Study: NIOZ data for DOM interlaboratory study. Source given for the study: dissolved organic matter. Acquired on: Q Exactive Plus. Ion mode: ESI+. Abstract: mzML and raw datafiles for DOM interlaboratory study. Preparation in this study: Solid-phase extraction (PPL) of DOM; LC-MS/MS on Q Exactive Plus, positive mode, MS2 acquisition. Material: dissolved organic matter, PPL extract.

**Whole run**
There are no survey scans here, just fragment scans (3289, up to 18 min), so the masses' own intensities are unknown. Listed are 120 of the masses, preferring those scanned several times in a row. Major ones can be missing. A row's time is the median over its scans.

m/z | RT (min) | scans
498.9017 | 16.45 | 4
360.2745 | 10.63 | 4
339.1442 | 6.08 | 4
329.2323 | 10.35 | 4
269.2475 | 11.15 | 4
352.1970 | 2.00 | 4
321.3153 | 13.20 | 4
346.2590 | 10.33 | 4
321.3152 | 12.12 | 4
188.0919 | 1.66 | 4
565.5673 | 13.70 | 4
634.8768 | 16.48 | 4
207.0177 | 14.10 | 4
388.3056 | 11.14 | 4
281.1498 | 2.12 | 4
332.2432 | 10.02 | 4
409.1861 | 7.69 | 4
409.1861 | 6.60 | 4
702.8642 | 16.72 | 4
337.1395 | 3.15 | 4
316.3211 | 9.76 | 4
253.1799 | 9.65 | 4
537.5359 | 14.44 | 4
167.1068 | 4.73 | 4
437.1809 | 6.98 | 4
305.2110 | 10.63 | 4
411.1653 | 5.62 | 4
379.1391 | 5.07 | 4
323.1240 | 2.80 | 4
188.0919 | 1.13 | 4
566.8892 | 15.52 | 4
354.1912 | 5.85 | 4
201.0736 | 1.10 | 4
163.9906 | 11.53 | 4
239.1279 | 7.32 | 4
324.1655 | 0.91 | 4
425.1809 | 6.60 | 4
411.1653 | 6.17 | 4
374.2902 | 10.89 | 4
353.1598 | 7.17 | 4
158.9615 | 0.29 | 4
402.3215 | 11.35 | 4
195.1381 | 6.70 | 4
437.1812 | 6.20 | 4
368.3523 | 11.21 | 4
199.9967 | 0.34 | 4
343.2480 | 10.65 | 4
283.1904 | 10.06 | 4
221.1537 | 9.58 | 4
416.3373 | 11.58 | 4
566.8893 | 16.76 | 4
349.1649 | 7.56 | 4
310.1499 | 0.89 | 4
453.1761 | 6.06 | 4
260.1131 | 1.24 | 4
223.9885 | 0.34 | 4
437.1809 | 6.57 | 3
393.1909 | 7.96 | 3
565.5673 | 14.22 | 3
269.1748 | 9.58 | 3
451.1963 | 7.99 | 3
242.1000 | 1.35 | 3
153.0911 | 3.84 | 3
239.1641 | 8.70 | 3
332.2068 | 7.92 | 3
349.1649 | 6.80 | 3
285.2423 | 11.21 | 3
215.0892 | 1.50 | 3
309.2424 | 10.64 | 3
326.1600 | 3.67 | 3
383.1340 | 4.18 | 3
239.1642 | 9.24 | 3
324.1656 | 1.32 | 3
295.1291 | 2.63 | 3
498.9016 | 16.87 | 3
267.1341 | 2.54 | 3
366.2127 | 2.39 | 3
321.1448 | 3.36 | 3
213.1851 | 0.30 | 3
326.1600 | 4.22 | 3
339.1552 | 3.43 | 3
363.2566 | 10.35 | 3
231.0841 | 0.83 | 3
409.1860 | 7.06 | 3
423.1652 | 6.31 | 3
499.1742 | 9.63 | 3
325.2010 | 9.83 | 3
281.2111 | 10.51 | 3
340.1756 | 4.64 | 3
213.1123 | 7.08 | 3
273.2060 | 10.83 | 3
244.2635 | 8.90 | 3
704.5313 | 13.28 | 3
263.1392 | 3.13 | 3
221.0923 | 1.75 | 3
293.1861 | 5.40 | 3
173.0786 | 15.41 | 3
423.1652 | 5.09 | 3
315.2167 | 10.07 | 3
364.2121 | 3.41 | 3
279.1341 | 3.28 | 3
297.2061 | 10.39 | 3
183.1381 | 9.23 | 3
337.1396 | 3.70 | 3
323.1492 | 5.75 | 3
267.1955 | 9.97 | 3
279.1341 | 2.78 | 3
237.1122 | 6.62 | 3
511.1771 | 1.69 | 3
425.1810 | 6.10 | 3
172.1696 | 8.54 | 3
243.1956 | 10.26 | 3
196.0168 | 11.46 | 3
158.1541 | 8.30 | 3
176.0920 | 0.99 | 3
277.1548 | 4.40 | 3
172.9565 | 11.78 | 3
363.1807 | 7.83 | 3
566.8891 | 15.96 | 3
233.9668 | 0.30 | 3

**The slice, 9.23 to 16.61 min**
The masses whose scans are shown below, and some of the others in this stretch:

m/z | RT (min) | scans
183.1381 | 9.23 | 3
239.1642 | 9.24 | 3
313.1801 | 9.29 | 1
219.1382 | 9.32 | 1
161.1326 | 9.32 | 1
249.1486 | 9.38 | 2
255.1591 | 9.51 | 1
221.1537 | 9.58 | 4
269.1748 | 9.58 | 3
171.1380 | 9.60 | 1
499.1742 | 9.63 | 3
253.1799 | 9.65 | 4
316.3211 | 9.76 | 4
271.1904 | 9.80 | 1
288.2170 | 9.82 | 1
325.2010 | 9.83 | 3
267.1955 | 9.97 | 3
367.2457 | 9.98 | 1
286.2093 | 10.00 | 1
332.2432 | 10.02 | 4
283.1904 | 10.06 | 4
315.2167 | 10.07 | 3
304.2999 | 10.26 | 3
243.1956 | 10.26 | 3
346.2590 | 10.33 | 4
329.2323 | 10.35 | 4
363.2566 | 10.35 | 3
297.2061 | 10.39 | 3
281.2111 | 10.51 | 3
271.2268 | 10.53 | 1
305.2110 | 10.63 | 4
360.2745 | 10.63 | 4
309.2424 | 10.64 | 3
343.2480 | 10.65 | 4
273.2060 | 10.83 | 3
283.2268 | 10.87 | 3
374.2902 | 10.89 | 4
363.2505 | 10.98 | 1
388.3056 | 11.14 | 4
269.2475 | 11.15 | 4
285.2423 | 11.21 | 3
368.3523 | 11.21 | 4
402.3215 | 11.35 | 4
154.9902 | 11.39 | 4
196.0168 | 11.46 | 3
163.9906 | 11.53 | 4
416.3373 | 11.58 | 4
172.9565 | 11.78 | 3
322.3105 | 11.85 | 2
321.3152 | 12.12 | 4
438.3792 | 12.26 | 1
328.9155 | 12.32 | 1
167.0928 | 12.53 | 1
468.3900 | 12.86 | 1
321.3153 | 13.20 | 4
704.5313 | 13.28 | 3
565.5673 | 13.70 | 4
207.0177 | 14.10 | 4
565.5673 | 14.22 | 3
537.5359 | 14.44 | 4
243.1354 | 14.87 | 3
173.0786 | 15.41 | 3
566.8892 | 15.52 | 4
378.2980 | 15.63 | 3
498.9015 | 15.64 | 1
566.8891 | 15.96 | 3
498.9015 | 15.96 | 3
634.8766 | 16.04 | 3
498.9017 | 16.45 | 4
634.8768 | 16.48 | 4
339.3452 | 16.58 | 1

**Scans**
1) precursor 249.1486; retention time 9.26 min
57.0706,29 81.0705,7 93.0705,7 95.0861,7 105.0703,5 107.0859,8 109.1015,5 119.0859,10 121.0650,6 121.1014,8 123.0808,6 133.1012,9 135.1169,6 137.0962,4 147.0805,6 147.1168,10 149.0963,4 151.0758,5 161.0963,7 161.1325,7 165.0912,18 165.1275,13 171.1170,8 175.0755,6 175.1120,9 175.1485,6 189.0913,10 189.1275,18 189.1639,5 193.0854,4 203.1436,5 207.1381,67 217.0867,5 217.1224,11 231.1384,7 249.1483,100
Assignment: The ion is C15H21O3+.
Peak assignments:
249.1483 C15H21O3+ precursor
231.1384 C15H19O2+ (H2O lost)
217.1224 C14H17O2+ (CH4O lost)
207.1381 C13H19O2+ (C2H2O lost)
203.1436 C14H19O+ (CH2O2 lost)
189.1275 C13H17O+ (C2H4O2 lost)
189.0913 C12H13O2+ (C3H8O lost)
175.1485 C13H19+ (C2H2O3 lost)
175.1120 C12H15O+ (C3H6O2 lost)
175.0755 C11H11O2+ (C4H10O lost)
171.1170 C13H15+ (C2H6O3 lost)
165.1275 C11H17O+ (C4H4O2 lost)
165.0912 C10H13O2+ (C5H8O lost)
161.1325 C12H17+ (C3H4O3 lost)
161.0963 C11H13O+ (C4H8O2 lost)
151.0758 C9H11O2+ (C6H10O lost)
149.0963 C10H13O+ (C5H8O2 lost)
147.1168 C11H15+ (C4H6O3 lost)
147.0805 C10H11O+ (C5H10O2 lost)
137.0962 C9H13O+ (C6H8O2 lost)
135.1169 C10H15+ (C5H6O3 lost)
133.1012 C10H13+ (C5H8O3 lost)
123.0808 C8H11O+ (C7H10O2 lost)
121.1014 C9H13+ (C6H8O3 lost)
121.0650 C8H9O+ (C7H12O2 lost)
119.0859 C9H11+ (C6H10O3 lost)
109.1015 C8H13+ (C7H8O3 lost)
107.0859 C8H11+ (C7H10O3 lost)
105.0703 C8H9+ (C7H12O3 lost)
95.0861 C7H11+ (C8H10O3 lost)
93.0705 C7H9+ (C8H12O3 lost)
81.0705 C6H9+ (C9H12O3 lost)
57.0706 C4H9+ (C11H12O3 lost)

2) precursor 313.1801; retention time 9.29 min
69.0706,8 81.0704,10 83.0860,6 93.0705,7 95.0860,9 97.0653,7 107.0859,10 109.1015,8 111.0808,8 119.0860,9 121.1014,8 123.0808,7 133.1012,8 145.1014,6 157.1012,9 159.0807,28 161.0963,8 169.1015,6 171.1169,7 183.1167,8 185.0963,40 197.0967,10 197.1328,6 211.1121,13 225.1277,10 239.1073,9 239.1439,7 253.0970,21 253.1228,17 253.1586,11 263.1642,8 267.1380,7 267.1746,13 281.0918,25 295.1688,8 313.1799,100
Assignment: The ion is C20H25O3+.
Peak assignments:
313.1799 C20H25O3+ precursor
267.1746 C19H23O+ (CH2O2 lost)
267.1380 C18H19O2+ (C2H6O lost)
263.1642 C16H23O3+ (C4H2 lost)
253.1586 C18H21O+ (C2H4O2 lost)
253.1228 C17H17O2+ (C3H8O lost)
239.1439 C17H19O+ (C3H6O2 lost)
239.1073 C16H15O2+ (C4H10O lost)
225.1277 C16H17O+ (C4H8O2 lost)
211.1121 C15H15O+ (C5H10O2 lost)
197.1328 C15H17+ (C5H8O3 lost)
197.0967 C14H13O+ (C6H12O2 lost)
185.0963 C13H13O+ (C7H12O2 lost)
183.1167 C14H15+ (C6H10O3 lost)
171.1169 C13H15+ (C7H10O3 lost)
169.1015 C13H13+ (C7H12O3 lost)
161.0963 C11H13O+ (C9H12O2 lost)
159.0807 C11H11O+ (C9H14O2 lost)
157.1012 C12H13+ (C8H12O3 lost)
145.1014 C11H13+ (C9H12O3 lost)
133.1012 C10H13+ (C10H12O3 lost)
123.0808 C8H11O+ (C12H14O2 lost)
121.1014 C9H13+ (C11H12O3 lost)
119.0860 C9H11+ (C11H14O3 lost)
111.0808 C7H11O+
109.1015 C8H13+
107.0859 C8H11+
97.0653 C6H9O+
95.0860 C7H11+
93.0705 C7H9+
83.0860 C6H11+
81.0704 C6H9+
69.0706 C5H9+

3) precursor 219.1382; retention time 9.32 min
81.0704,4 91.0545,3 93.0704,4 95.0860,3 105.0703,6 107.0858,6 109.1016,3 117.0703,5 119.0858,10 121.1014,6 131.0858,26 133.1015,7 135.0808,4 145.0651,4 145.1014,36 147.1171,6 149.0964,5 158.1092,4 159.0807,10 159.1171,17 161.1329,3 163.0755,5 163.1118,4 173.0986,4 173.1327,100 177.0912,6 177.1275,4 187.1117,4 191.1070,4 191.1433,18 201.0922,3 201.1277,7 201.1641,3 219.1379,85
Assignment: The ion is C14H19O2+.
Peak assignments:
219.1379 C14H19O2+ precursor
201.1277 C14H17O+ (H2O lost)
191.1433 C13H19O+ (CO lost)
191.1070 C12H15O2+ (C2H4 lost)
177.1275 C12H17O+ (C2H2O lost)
177.0912 C11H13O2+ (C3H6 lost)
173.1327 C13H17+ (CH2O2 lost)
163.1118 C11H15O+ (C3H4O lost)
163.0755 C10H11O2+ (C4H8 lost)
159.1171 C12H15+ (C2H4O2 lost)
159.0807 C11H11O+ (C3H8O lost)
149.0964 C10H13O+ (C4H6O lost)
147.1171 C11H15+ (C3H4O2 lost)
145.1014 C11H13+ (C3H6O2 lost)
145.0651 C10H9O+ (C4H10O lost)
135.0808 C9H11O+ (C5H8O lost)
133.1015 C10H13+ (C4H6O2 lost)
131.0858 C10H11+ (C4H8O2 lost)
121.1014 C9H13+ (C5H6O2 lost)
119.0858 C9H11+ (C5H8O2 lost)
117.0703 C9H9+ (C5H10O2 lost)
107.0858 C8H11+ (C6H8O2 lost)
105.0703 C8H9+ (C6H10O2 lost)
93.0704 C7H9+ (C7H10O2 lost)

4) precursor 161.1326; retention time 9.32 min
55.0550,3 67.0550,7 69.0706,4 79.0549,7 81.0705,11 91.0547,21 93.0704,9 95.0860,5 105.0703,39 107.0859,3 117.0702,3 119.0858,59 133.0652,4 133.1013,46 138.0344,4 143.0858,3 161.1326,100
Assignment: The ion is C12H17+.
Peak assignments:
161.1326 C12H17+ precursor
133.1013 C10H13+ (C2H4 lost)
119.0858 C9H11+ (C3H6 lost)
117.0702 C9H9+ (C3H8 lost)
107.0859 C8H11+ (C4H6 lost)
105.0703 C8H9+ (C4H8 lost)
95.0860 C7H11+ (C5H6 lost)
93.0704 C7H9+ (C5H8 lost)
91.0547 C7H7+ (C5H10 lost)
81.0705 C6H9+ (C6H8 lost)
79.0549 C6H7+ (C6H10 lost)
69.0706 C5H9+ (C7H8 lost)
67.0550 C5H7+ (C7H10 lost)
55.0550 C4H7+ (C8H10 lost)

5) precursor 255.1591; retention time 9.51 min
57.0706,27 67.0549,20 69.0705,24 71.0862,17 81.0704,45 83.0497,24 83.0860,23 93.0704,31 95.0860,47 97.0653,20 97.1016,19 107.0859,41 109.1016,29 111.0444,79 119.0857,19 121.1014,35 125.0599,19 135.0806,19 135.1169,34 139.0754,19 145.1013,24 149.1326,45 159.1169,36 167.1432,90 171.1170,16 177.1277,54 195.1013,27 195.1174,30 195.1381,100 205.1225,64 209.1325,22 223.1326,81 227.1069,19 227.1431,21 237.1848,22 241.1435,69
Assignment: Likely formula C14H22O4 ([M+H]+, ion C14H23O4+).
Peak assignments:
241.1435 C13H21O4+ (CH2 lost)
205.1225 C13H17O2+
195.1381 C12H19O2+ (C2H4O2 lost)
195.1013 C11H15O3+ (C3H8O lost)
177.1277 C12H17O+ (C2H6O3 lost)
171.1170 C13H15+
167.1432 C11H19O+ (C3H4O3 lost)
159.1169 C12H15+
149.1326 C11H17+ (C3H6O4 lost)
145.1013 C11H13+
139.0754 C8H11O2+ (C6H12O2 lost)
135.1169 C10H15+ (C4H8O4 lost)
135.0806 C9H11O+ (C5H12O3 lost)
125.0599 C7H9O2+ (C7H14O2 lost)
121.1014 C9H13+ (C5H10O4 lost)
119.0857 C9H11+ (C5H12O4 lost)
111.0444 C6H7O2+ (C8H16O2 lost)
109.1016 C8H13+ (C6H10O4 lost)
107.0859 C8H11+ (C6H12O4 lost)
97.1016 C7H13+ (C7H10O4 lost)
97.0653 C6H9O+ (C8H14O3 lost)
95.0860 C7H11+ (C7H12O4 lost)
93.0704 C7H9+ (C7H14O4 lost)
83.0860 C6H11+ (C8H12O4 lost)
83.0497 C5H7O+ (C9H16O3 lost)
81.0704 C6H9+ (C8H14O4 lost)
71.0862 C5H11+ (C9H12O4 lost)
69.0705 C5H9+ (C9H14O4 lost)
67.0549 C5H7+ (C9H16O4 lost)
57.0706 C4H9+ (C10H14O4 lost)

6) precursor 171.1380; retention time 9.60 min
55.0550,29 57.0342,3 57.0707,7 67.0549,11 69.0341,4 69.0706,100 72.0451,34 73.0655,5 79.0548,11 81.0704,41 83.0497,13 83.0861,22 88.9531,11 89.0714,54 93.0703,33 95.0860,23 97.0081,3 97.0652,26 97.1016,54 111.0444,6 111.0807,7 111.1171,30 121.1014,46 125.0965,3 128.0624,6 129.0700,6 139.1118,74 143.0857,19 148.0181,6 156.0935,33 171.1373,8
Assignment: A weak lead: FA 9:1 methyl ester, C10H18O2, [M+H]+.
Peak assignments:
171.1373 C10H19O2+ precursor
139.1118 C9H15O+ (CH4O lost)
121.1014 C9H13+
111.1171 C8H15+ (C2H4O2 lost)
111.0807 C7H11O+ (C3H8O lost)
97.1016 C7H13+ (C3H6O2 lost)
97.0652 C6H9O+ (C4H10O lost)
95.0860 C7H11+ (C3H8O2 lost)
93.0703 C7H9+
83.0861 C6H11+ (C4H8O2 lost)
83.0497 C5H7O+ (C5H12O lost)
81.0704 C6H9+ (C4H10O2 lost)
79.0548 C6H7+
73.0655 C4H9O+ (C6H10O lost)
69.0706 C5H9+ (C5H10O2 lost)
69.0341 C4H5O+ (C6H14O lost)
67.0549 C5H7+ (C5H12O2 lost)
57.0707 C4H9+ (C6H10O2 lost)
55.0550 C4H7+ (C6H12O2 lost)

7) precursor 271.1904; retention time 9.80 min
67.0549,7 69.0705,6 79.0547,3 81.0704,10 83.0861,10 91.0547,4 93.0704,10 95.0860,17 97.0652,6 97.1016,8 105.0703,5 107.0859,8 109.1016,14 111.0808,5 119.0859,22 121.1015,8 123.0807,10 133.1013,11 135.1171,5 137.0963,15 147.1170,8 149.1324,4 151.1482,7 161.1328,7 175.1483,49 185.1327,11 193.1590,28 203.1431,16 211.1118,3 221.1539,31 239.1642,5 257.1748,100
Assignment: A weak lead: FA 14:2;O2 methyl ester, C15H26O4, [M+H]+.
Peak assignments:
257.1748 C14H25O4+ (CH2 lost)
239.1642 C14H23O3+ (CH4O lost)
221.1539 C14H21O2+
203.1431 C14H19O+
193.1590 C13H21O+ (C2H6O3 lost)
185.1327 C14H17+
175.1483 C13H19+
161.1328 C12H17+
151.1482 C11H19+ (C4H8O4 lost)
149.1324 C11H17+ (C4H10O4 lost)
147.1170 C11H15+
137.0963 C9H13O+ (C6H14O3 lost)
135.1171 C10H15+ (C5H12O4 lost)
133.1013 C10H13+
123.0807 C8H11O+ (C7H16O3 lost)
121.1015 C9H13+ (C6H14O4 lost)
119.0859 C9H11+
111.0808 C7H11O+ (C8H16O3 lost)
109.1016 C8H13+ (C7H14O4 lost)
107.0859 C8H11+ (C7H16O4 lost)
105.0703 C8H9+
97.1016 C7H13+ (C8H14O4 lost)
97.0652 C6H9O+ (C9H18O3 lost)
95.0860 C7H11+ (C8H16O4 lost)
93.0704 C7H9+ (C8H18O4 lost)
91.0547 C7H7+
83.0861 C6H11+ (C9H16O4 lost)
81.0704 C6H9+ (C9H18O4 lost)
69.0705 C5H9+
67.0549 C5H7+

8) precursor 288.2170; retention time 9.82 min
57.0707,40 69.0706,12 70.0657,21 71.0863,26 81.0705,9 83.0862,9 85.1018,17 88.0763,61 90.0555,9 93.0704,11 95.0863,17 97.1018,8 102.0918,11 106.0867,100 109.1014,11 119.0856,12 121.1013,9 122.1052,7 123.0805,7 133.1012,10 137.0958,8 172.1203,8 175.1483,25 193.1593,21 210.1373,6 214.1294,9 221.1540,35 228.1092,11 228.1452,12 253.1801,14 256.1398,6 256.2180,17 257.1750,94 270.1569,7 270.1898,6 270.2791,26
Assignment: Appears at about the same time as scan 7, and together they fit one molecule, C15H26O4, as [M+H]+ there and [M+NH4]+ here. The ion is then C15H30NO4+.
Peak assignments:
257.1750 C14H25O4+ (CH5N lost)
253.1801 C15H25O3+ (H2O + NH3 lost)
221.1540 C14H21O2+
193.1593 C13H21O+
175.1483 C13H19+
137.0958 C9H13O+
133.1012 C10H13+
123.0805 C8H11O+
121.1013 C9H13+
119.0856 C9H11+
109.1014 C8H13+ (C7H17NO4 lost)
97.1018 C7H13+ (C8H17NO4 lost)
95.0863 C7H11+ (C8H19NO4 lost)
93.0704 C7H9+
85.1018 C6H13+
83.0862 C6H11+
81.0705 C6H9+
71.0863 C5H11+
69.0706 C5H9+
57.0707 C4H9+

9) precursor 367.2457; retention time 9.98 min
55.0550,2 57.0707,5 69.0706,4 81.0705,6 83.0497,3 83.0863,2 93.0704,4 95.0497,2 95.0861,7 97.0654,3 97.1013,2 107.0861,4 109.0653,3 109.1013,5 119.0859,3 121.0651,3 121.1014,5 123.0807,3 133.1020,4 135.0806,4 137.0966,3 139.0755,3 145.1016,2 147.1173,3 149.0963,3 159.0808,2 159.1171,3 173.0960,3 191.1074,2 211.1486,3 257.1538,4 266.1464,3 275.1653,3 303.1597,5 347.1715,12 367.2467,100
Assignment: Likely formula C19H36O5 ([M+Na]+, ion C19H36NaO5+). This ion alone may not settle the call.
Peak assignments:
367.2467 C19H36NaO5+ precursor
211.1486 C16H19+
191.1074 C12H15O2+
173.0960 C12H13O+
159.1171 C12H15+
159.0808 C11H11O+
149.0963 C10H13O+
147.1173 C11H15+
145.1016 C11H13+
139.0755 C8H11O2+
137.0966 C9H13O+
135.0806 C9H11O+
133.1020 C10H13+
123.0807 C8H11O+
121.1014 C9H13+
121.0651 C8H9O+
119.0859 C9H11+
109.1013 C8H13+
109.0653 C7H9O+
107.0861 C8H11+
97.1013 C7H13+
97.0654 C6H9O+
95.0861 C7H11+
95.0497 C6H7O+
93.0704 C7H9+
83.0863 C6H11+
83.0497 C5H7O+
81.0705 C6H9+
69.0706 C5H9+
57.0707 C4H9+
55.0550 C4H7+

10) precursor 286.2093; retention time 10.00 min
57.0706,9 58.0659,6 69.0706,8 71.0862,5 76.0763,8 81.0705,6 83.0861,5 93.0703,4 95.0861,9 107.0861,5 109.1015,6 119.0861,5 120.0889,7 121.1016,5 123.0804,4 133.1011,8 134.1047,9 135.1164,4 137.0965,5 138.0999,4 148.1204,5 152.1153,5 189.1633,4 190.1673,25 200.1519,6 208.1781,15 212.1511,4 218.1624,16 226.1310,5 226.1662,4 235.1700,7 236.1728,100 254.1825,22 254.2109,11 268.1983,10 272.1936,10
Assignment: Mass differences fit H2O to 268.1983. Fragments with one fitting formula: 83.0861 C6H11+, 81.0705 C6H9+, 76.0763 C3H10NO+. No confident formula. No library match.

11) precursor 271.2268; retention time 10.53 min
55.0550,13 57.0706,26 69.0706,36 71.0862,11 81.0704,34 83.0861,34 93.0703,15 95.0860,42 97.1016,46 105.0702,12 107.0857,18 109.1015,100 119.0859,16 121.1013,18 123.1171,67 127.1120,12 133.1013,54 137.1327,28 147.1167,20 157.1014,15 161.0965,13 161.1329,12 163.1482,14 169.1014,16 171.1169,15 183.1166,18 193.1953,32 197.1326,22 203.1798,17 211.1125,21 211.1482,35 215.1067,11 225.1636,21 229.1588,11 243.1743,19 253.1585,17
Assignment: Likely formula C16H30O3 ([M+H]+, ion C16H31O3+).
Peak assignments:
203.1798 C15H23+
193.1953 C14H25+ (C2H6O3 lost)
147.1167 C11H15+
137.1327 C10H17+ (C6H14O3 lost)
133.1013 C10H13+
127.1120 C8H15O+ (C8H16O2 lost)
123.1171 C9H15+ (C7H16O3 lost)
121.1013 C9H13+
119.0859 C9H11+
109.1015 C8H13+ (C8H18O3 lost)
107.0857 C8H11+
105.0702 C8H9+
97.1016 C7H13+ (C9H18O3 lost)
95.0860 C7H11+ (C9H20O3 lost)
93.0703 C7H9+
83.0861 C6H11+ (C10H20O3 lost)
81.0704 C6H9+ (C10H22O3 lost)
71.0862 C5H11+
69.0706 C5H9+
57.0706 C4H9+
55.0550 C4H7+

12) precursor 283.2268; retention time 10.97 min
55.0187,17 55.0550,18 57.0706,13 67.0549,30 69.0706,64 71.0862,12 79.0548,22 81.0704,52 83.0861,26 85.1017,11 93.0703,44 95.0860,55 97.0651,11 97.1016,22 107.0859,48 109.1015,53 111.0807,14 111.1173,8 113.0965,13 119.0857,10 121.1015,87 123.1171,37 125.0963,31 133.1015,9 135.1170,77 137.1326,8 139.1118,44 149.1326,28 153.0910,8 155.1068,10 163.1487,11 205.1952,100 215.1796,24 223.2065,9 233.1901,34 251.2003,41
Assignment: The ion is C17H31O3+.
Peak assignments:
233.1901 C16H25O+
223.2065 C15H27O+ (C2H4O2 lost)
215.1796 C16H23+
205.1952 C15H25+ (C2H6O3 lost)
163.1487 C12H19+ (C5H12O3 lost)
155.1068 C9H15O2+ (C8H16O lost)
153.0910 C9H13O2+ (C8H18O lost)
149.1326 C11H17+ (C6H14O3 lost)
139.1118 C9H15O+ (C8H16O2 lost)
137.1326 C10H17+ (C7H14O3 lost)
135.1170 C10H15+ (C7H16O3 lost)
133.1015 C10H13+
125.0963 C8H13O+ (C9H18O2 lost)
123.1171 C9H15+ (C8H16O3 lost)
121.1015 C9H13+ (C8H18O3 lost)
119.0857 C9H11+
113.0965 C7H13O+ (C10H18O2 lost)
111.1173 C8H15+ (C9H16O3 lost)
111.0807 C7H11O+ (C10H20O2 lost)
109.1015 C8H13+ (C9H18O3 lost)
107.0859 C8H11+ (C9H20O3 lost)
97.1016 C7H13+ (C10H18O3 lost)
97.0651 C6H9O+ (C11H22O2 lost)
95.0860 C7H11+ (C10H20O3 lost)
93.0703 C7H9+ (C10H22O3 lost)
85.1017 C6H13+ (C11H18O3 lost)
83.0861 C6H11+
81.0704 C6H9+
79.0548 C6H7+
71.0862 C5H11+
69.0706 C5H9+
67.0549 C5H7+
57.0706 C4H9+
55.0550 C4H7+
55.0187 C3H3O+

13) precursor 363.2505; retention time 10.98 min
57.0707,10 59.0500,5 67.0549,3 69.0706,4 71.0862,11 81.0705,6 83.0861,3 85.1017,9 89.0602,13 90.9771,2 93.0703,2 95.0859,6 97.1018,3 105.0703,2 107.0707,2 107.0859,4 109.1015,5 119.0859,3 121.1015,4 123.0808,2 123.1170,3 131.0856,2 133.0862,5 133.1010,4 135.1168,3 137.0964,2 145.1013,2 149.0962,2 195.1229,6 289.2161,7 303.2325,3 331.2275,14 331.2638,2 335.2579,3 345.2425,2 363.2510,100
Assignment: Likely formula C20H36O4 ([M+Na]+, ion C20H36NaO4+). This ion alone may not settle the call.
Peak assignments:
363.2510 C20H36NaO4+ precursor
303.2325 C20H31O2+
149.0962 C10H13O+
145.1013 C11H13+
137.0964 C9H13O+
135.1168 C10H15+
133.1010 C10H13+
131.0856 C10H11+
123.1170 C9H15+
123.0808 C8H11O+
121.1015 C9H13+
119.0859 C9H11+
109.1015 C8H13+
107.0859 C8H11+
107.0707 C4H11O3+
105.0703 C8H9+
97.1018 C7H13+
95.0859 C7H11+
93.0703 C7H9+
85.1017 C6H13+
83.0861 C6H11+
81.0705 C6H9+
71.0862 C5H11+
69.0706 C5H9+
67.0549 C5H7+
59.0500 C3H7O+
57.0707 C4H9+

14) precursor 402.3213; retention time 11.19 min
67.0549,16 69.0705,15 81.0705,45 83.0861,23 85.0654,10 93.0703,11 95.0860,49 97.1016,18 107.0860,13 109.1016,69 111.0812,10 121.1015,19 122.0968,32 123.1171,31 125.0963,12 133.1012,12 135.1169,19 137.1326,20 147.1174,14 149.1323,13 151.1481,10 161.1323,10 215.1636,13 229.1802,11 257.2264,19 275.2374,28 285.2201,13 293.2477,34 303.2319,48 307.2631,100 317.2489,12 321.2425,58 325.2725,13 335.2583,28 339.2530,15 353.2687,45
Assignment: The ion is C22H44NO5+.
Peak assignments:
335.2583 C21H35O3+
321.2425 C20H33O3+
317.2489 C21H33O2+
303.2319 C20H31O2+
293.2477 C19H33O2+
275.2374 C19H31O+
257.2264 C19H29+
229.1802 C13H25O3+ (C9H19NO2 lost)
161.1323 C12H17+
151.1481 C11H19+
149.1323 C11H17+
147.1174 C11H15+
137.1326 C10H17+
135.1169 C10H15+
133.1012 C10H13+
125.0963 C8H13O+
123.1171 C9H15+
121.1015 C9H13+
111.0812 C7H11O+
109.1016 C8H13+
107.0860 C8H11+
97.1016 C7H13+
95.0860 C7H11+
93.0703 C7H9+
85.0654 C5H9O+
83.0861 C6H11+
81.0705 C6H9+
69.0705 C5H9+
67.0549 C5H7+

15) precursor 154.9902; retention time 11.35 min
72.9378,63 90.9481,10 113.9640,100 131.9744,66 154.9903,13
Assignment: Likely inorganic or metal-containing ion.

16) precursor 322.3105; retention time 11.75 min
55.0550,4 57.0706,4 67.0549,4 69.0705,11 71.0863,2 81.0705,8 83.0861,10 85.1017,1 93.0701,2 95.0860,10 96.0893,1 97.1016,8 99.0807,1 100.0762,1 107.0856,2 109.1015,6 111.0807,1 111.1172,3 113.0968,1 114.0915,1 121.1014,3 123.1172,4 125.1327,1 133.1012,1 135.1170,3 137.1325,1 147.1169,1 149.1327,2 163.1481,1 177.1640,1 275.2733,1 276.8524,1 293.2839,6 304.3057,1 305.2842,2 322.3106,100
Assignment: The ion is C21H40NO+.
Peak assignments:
322.3106 C21H40NO+ precursor
305.2842 C21H37O+ (NH3 lost)
293.2839 C20H37O+ (CH3N lost)
275.2733 C20H35+ (CH5NO lost)
177.1640 C13H21+ (C8H19NO lost)
163.1481 C12H19+ (C9H21NO lost)
149.1327 C11H17+ (C10H23NO lost)
147.1169 C11H15+
137.1325 C10H17+ (C11H23NO lost)
135.1170 C10H15+ (C11H25NO lost)
133.1012 C10H13+
125.1327 C9H17+ (C12H23NO lost)
123.1172 C9H15+ (C12H25NO lost)
121.1014 C9H13+
114.0915 C6H12NO+
113.0968 C7H13O+
111.1172 C8H15+
111.0807 C7H11O+
109.1015 C8H13+
107.0856 C8H11+
100.0762 C5H10NO+
99.0807 C6H11O+
97.1016 C7H13+
95.0860 C7H11+
93.0701 C7H9+
85.1017 C6H13+
83.0861 C6H11+
81.0705 C6H9+
71.0863 C5H11+
69.0705 C5H9+
67.0549 C5H7+
57.0706 C4H9+
55.0550 C4H7+

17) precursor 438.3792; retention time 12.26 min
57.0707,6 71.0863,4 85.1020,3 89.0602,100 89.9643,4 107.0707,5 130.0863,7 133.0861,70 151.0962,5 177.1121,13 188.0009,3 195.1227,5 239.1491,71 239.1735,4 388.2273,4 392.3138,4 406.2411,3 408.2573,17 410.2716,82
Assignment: Likely formula C23H48O6 ([M+NH4]+, ion C23H52NO6+). Likely class: Organooxygen compounds.
Structure candidates for C23H48O6 [M+NH4]+, most likely first:
2-[2-[2-[2-(2-tridecoxyethoxy)ethoxy]ethoxy]ethoxy]ethanol, CCCCCCCCCCCCCOCCOCCOCCOCCOCCO, p=20%
CCCCCCCCCCCC(C)OCCOCCOCCOCCOCCO (in silico), p=11%
something else, p=69%
Peak assignments:
239.1491 C10H23O6+ (C13H29N lost)
195.1227 C8H19O5+
151.0962 C6H15O4+
107.0707 C4H11O3+
71.0863 C5H11+
57.0707 C4H9+

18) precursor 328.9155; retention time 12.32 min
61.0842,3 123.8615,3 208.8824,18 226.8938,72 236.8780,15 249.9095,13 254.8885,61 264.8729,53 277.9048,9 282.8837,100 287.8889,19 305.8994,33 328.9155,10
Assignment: Likely inorganic or metal-containing ion.

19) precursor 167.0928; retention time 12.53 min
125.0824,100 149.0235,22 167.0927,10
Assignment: Likely formula C7H10N4O ([M+H]+, ion C7H11N4O+). Likely class: Organonitrogen compounds.
Structure candidates for C7H10N4O [M+H]+, most likely first:
CC(=O)Nc1nc(C)nc(C)n1 (in silico), p=13%
CC(=O)Nc1nnc(C)c(C)n1 (in silico), p=8%
something else, p=79%
Peak assignments:
167.0927 C7H11N4O+ precursor
125.0824 C5H9N4+ (C2H2O lost)

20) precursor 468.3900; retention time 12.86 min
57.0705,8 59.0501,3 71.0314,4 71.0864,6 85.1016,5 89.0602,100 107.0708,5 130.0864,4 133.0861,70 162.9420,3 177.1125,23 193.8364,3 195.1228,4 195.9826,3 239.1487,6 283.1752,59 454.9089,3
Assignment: Likely formula C24H50O7 ([M+NH4]+, ion C24H54NO7+). Likely class: Organooxygen compounds.
Structure candidates for C24H50O7 [M+NH4]+, most likely first:
Hexaethylene glycol monododecyl ether, CCCCCCCCCCCCOCCOCCOCCOCCOCCOCCO, p=21%
CCCCCCCCCCC(C)OCCOCCOCCOCCOCCOCCO (in silico), p=5%
something else, p=74%
Peak assignments:
283.1752 C12H27O7+ (C12H27N lost)
239.1487 C10H23O6+
195.1228 C8H19O5+
107.0708 C4H11O3+
85.1016 C6H13+
71.0864 C5H11+
57.0705 C4H9+

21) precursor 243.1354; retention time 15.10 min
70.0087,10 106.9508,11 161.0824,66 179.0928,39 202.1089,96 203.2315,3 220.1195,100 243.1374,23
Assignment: The ion is C12H15N6+. This ion alone may not settle the call.
Peak assignments:
243.1374 C12H15N6+ precursor
202.1089 C10H12N5+ (C2H3N lost)
161.0824 C8H9N4+ (C4H6N2 lost)

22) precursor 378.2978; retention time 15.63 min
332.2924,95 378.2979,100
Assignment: Likely formula C21H41NO3 ([M+Na]+, ion C21H41NNaO3+).

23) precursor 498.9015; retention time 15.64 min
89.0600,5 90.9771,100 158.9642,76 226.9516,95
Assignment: Likely salt cluster ion.

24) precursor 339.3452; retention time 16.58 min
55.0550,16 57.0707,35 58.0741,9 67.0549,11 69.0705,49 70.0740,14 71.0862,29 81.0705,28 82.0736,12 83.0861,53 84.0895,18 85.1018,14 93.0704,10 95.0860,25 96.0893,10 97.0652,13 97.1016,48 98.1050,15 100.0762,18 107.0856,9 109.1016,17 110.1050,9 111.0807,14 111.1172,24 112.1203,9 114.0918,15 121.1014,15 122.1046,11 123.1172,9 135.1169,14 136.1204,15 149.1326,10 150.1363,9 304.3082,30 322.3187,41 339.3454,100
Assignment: A weak lead: FA 22:1 amide, C22H43NO, [M+H]+. What was isolated is the M+1 isotope of that ion.

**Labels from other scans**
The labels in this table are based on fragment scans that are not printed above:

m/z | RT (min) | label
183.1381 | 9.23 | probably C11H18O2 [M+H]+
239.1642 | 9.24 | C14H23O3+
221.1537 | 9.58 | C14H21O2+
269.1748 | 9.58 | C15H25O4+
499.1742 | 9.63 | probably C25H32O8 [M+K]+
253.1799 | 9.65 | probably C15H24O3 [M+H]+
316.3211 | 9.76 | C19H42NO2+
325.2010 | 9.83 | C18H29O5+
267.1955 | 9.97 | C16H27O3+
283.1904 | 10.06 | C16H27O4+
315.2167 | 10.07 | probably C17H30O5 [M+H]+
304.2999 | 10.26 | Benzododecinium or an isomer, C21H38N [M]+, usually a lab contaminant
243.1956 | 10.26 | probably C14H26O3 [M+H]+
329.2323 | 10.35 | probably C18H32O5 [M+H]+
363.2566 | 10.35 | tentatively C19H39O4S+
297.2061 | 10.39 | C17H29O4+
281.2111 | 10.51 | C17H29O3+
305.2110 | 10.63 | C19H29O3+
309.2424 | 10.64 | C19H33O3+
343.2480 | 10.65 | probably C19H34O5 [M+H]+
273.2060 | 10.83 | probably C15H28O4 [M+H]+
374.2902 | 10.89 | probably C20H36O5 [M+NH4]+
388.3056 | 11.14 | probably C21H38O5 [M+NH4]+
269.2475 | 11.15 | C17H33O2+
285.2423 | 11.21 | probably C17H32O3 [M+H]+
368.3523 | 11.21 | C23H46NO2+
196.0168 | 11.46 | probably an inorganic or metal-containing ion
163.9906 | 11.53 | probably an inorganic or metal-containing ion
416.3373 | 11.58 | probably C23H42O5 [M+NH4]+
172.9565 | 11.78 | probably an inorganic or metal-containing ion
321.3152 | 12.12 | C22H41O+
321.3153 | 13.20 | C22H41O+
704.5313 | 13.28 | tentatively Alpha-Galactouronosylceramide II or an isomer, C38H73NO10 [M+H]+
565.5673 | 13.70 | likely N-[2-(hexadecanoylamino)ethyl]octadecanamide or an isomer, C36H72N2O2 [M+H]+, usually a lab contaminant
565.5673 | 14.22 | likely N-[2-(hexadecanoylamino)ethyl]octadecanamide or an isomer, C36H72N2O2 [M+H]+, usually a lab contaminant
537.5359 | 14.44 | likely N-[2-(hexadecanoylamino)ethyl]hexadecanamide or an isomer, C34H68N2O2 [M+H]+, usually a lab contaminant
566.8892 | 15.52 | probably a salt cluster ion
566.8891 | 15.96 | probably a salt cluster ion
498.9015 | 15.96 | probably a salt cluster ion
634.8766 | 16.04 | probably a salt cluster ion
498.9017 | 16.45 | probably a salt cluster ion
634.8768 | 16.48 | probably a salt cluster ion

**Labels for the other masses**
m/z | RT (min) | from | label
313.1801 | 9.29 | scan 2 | C20H25O3+
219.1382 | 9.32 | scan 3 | C14H19O2+
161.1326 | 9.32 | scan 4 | C12H17+
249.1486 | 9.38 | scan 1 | C15H21O3+
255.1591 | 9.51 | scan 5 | probably C14H22O4 [M+H]+
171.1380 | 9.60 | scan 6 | tentatively FA 9:1 methyl ester, C10H18O2 [M+H]+
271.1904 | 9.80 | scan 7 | tentatively FA 14:2;O2 methyl ester, C15H26O4 [M+H]+
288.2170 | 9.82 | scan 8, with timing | probably [M+NH4]+ of the molecule that gives 271.1904 (tentatively FA 14:2;O2 methyl ester)
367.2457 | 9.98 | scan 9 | probably C19H36O5 [M+Na]+
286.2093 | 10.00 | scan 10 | no label
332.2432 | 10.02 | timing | probably [M+NH4]+ of the molecule that gives 315.2167 (C17H30O5)
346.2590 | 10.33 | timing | probably [M+NH4]+ of the molecule that gives 329.2323 (C18H32O5)
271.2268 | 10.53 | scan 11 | probably C16H30O3 [M+H]+
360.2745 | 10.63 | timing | probably [M+NH4]+ of the molecule that gives 343.2480 (C19H34O5)
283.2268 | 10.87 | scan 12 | C17H31O3+
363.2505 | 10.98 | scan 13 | probably C20H36O4 [M+Na]+
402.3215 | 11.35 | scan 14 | C22H44NO5+
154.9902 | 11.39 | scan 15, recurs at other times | probably an inorganic or metal-containing ion (perhaps background, or a peak's tail)
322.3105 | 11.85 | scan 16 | C21H40NO+
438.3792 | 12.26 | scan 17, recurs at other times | probably C23H48O6 [M+NH4]+ (perhaps background, or a peak's tail)
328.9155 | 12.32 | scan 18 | probably an inorganic or metal-containing ion
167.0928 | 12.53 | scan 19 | probably C7H10N4O [M+H]+
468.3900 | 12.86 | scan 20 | probably C24H50O7 [M+NH4]+
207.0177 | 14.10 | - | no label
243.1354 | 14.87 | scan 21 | probably C12H15N6+
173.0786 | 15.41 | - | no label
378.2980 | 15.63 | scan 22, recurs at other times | probably C21H41NO3 [M+Na]+ (perhaps background, or a peak's tail)
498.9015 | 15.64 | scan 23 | probably a salt cluster ion
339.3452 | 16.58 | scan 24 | perhaps an isotope peak of C22H44NO+

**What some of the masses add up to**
- At 9.80 min, 2 masses probably come from one molecule, tentatively FA 14:2;O2 methyl ester (C15H26O4): 271.1904 [M+H]+ and 288.2170 [M+NH4]+.
- At 10.07 min, 2 masses probably come from one molecule, C17H30O5: 315.2167 [M+H]+ and 332.2432 [M+NH4]+.
- At 10.35 min, 2 masses probably come from one molecule, C18H32O5: 329.2323 [M+H]+ and 346.2590 [M+NH4]+.
- At 10.65 min, 2 masses probably come from one molecule, C19H34O5: 343.2480 [M+H]+ and 360.2745 [M+NH4]+.